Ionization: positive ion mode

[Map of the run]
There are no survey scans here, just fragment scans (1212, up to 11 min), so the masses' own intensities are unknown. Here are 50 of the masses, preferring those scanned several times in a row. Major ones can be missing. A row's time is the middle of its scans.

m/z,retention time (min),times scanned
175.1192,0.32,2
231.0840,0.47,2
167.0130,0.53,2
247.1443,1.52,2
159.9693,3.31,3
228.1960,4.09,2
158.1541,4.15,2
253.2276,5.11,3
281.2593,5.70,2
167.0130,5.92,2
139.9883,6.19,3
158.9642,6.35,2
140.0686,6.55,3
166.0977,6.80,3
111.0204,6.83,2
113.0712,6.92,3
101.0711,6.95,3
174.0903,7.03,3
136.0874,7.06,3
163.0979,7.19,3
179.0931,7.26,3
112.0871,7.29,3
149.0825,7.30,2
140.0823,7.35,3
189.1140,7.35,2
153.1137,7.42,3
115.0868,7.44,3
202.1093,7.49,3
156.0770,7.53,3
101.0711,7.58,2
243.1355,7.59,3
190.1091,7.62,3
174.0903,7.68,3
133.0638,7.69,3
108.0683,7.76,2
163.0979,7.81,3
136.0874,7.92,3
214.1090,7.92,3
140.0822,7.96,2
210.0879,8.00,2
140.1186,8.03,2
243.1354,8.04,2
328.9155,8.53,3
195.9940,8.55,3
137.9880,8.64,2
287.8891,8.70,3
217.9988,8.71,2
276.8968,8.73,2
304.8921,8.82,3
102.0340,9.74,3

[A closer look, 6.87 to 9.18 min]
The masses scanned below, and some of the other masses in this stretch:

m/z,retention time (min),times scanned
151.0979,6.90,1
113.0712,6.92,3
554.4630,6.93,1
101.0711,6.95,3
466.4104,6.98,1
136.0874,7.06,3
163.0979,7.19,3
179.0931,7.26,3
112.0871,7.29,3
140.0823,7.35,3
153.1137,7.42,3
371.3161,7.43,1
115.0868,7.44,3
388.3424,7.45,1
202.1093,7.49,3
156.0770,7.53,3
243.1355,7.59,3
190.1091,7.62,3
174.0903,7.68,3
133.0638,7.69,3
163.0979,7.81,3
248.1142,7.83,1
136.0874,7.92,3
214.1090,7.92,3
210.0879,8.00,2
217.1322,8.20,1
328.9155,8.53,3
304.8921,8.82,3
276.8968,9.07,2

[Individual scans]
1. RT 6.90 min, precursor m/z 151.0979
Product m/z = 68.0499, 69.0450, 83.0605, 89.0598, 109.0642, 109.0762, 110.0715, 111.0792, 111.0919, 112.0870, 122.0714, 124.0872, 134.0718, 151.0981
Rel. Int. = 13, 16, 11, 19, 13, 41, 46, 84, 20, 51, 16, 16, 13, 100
Best ion formula, uncertain: C7H11N4+.
Peaks: 68.0499 C4H6N+ (loss of C3H5N3); 69.0450 C3H5N2+ (loss of C4H6N2); 83.0605 C4H7N2+ (loss of C3H4N2); 109.0642 C5H7N3+•; 109.0762 C6H9N2+ (loss of CH2N2); 110.0715 C5H8N3+ (loss of C2H3N); 111.0919 C6H11N2+ (loss of CN2); 112.0870 C5H10N3+ (loss of C2HN); 122.0714 C6H8N3+ (loss of CH3N); 124.0872 C6H10N3+ (loss of HCN); 134.0718 C7H8N3+ (loss of NH3); 151.0981 precursor

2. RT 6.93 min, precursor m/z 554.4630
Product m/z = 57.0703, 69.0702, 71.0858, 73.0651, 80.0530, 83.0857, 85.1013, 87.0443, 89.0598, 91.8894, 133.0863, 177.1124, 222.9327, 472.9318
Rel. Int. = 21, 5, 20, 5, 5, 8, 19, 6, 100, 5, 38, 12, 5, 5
[M+NH4]+ of C29H60O8; a weak lead is CCCCCCCCCCCCCCCOCCOCCOCCOCCOCCOCCOCCO or something close to it.
Peaks: 57.0703 C4H9+; 69.0702 C5H9+; 71.0858 C5H11+; 73.0651 C4H9O+; 83.0857 C6H11+; 85.1013 C6H13+; 87.0443 C4H7O2+

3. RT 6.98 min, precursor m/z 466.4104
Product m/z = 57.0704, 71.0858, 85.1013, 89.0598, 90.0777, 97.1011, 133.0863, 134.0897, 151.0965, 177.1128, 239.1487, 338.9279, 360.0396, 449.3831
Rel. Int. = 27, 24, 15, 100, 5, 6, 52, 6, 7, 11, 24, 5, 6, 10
[M+NH4]+ of C25H52O6; a weak lead is CCCCCCCCCCCCCCCOCCOCCOCCOCCOCCO or something close to it. Likely class: Organooxygen compounds.
Peaks: 57.0704 C4H9+; 71.0858 C5H11+; 85.1013 C6H13+; 97.1011 C7H13+; 151.0965 C6H15O4+; 239.1487 C10H23O6+; 449.3831 C25H53O6+ (loss of NH3)

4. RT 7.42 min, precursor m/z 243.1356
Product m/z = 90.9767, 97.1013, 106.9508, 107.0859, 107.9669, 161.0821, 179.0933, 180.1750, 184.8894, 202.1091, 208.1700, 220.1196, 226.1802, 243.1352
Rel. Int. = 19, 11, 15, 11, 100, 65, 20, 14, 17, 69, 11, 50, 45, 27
The ion is C12H15N6+. This ion alone may not settle the call. Some main peaks are unassigned, so the spectrum may be mixed.

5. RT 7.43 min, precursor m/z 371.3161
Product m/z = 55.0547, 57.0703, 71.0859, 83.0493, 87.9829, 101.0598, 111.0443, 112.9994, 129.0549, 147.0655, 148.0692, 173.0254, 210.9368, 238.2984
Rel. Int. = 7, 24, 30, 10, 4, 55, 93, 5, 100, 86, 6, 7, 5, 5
Neutral formula C22H42O4 ([M+H]+); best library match Di(2-ethylhexyl) adipate, SMILES C(=O)(CCCCC(=O)OCC(CC)CCCC)OCC(CC)CCCC.
Peaks: 55.0547 C4H7+; 57.0703 C4H9+; 71.0859 C5H11+; 83.0493 C5H7O+; 101.0598 C5H9O2+; 111.0443 C6H7O2+; 129.0549 C6H9O3+; 147.0655 C6H11O4+

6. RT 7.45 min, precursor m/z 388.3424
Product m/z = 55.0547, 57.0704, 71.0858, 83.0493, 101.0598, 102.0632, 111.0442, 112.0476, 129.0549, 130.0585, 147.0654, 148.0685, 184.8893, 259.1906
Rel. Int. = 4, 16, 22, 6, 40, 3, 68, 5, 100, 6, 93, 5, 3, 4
Elutes with scan 5, and together they fit one molecule, C22H42O4, as [M+H]+ there and [M+NH4]+ here. So this ion is probably C22H46NO4+.
Peaks: 55.0547 C4H7+; 57.0704 C4H9+; 71.0858 C5H11+; 83.0493 C5H7O+; 101.0598 C5H9O2+; 111.0442 C6H7O2+; 129.0549 C6H9O3+; 147.0654 C6H11O4+; 259.1906 C14H27O4+

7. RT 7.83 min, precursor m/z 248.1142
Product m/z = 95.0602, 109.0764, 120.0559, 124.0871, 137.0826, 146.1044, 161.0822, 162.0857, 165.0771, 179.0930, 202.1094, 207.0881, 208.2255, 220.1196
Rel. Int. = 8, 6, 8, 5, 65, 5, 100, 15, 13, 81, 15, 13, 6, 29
Best ion formula, uncertain: C11H14N5O2+.
Peaks: 95.0602 C5H7N2+; 109.0764 C6H9N2+; 120.0559 C6H6N3+; 124.0871 C6H10N3+; 137.0826 C6H9N4+; 161.0822 C8H9N4+ (loss of C3H5NO2); 165.0771 C7H9N4O+ (loss of C4H5NO); 179.0930 C8H11N4O+ (loss of C3H3NO); 202.1094 C10H12N5+ (loss of CH2O2); 207.0881 C9H11N4O2+ (loss of C2H3N); 220.1196 C10H14N5O+ (loss of CO)

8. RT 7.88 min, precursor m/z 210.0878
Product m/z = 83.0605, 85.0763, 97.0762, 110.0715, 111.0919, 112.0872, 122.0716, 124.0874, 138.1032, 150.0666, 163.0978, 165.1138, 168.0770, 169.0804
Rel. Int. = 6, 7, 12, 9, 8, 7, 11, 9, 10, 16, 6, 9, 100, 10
The ion is C9H12N3O3+.
Peaks: 83.0605 C4H7N2+; 85.0763 C4H9N2+; 97.0762 C5H9N2+; 110.0715 C5H8N3+; 111.0919 C6H11N2+ (loss of C3HNO3); 112.0872 C5H10N3+ (loss of C4H2O3); 122.0716 C6H8N3+ (loss of C3H4O3); 124.0874 C6H10N3+ (loss of C3H2O3); 138.1032 C7H12N3+ (loss of C2O3); 150.0666 C7H8N3O+ (loss of C2H4O2); 168.0770 C7H10N3O2+ (loss of C2H2O)

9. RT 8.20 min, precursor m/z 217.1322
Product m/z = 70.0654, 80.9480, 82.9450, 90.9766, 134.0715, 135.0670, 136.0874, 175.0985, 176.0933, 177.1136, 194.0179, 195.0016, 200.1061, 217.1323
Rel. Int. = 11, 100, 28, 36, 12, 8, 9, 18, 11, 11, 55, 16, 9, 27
Fragments with one fitting formula: 70.0654 C4H8N+.

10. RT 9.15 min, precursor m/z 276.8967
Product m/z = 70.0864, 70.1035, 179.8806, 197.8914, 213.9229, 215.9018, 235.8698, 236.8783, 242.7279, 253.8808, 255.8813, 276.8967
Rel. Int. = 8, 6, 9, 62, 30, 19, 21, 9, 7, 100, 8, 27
Likely inorganic or metal-containing ion.

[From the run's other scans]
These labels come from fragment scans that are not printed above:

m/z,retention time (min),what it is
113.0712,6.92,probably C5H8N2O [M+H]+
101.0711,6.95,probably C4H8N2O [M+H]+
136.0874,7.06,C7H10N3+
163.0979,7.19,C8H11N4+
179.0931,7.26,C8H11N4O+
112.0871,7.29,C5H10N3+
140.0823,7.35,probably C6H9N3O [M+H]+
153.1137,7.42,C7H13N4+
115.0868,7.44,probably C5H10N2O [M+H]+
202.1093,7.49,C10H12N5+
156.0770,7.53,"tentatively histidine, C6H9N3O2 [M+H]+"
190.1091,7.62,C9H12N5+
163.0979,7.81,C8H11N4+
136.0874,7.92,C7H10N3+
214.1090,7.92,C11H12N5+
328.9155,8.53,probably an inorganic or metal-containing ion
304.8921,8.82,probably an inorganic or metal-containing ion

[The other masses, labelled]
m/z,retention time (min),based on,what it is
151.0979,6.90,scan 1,tentatively C7H11N4+
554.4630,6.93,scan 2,"tentatively CCCCCCCCCCCCCCCOCCOCCOCCOCCOCCOCCOCCO or an isomer, C29H60O8 [M+NH4]+, usually a lab contaminant"
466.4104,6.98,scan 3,"tentatively CCCCCCCCCCCCCCCOCCOCCOCCOCCOCCO or an isomer, C25H52O6 [M+NH4]+, usually a lab contaminant"
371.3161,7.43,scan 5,"putatively Di(2-ethylhexyl) adipate, C22H42O4 [M+H]+, usually a lab contaminant"
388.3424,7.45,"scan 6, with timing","probably [M+NH4]+ of the molecule that gives 371.3161 (putatively Di(2-ethylhexyl) adipate), usually a lab contaminant"
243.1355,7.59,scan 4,probably C12H15N6+ (the spectrum may be mixed)
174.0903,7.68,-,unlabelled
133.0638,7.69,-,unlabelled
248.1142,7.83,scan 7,tentatively C11H14N5O2+
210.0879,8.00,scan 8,C9H12N3O3+
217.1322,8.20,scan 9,unlabelled
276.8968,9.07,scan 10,probably an inorganic or metal-containing ion

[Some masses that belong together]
- At 7.43 min, 2 masses probably come from one molecule, putatively Di(2-ethylhexyl) adipate (C22H42O4), usually a lab contaminant: 371.3161 [M+H]+ and 388.3424 [M+NH4]+.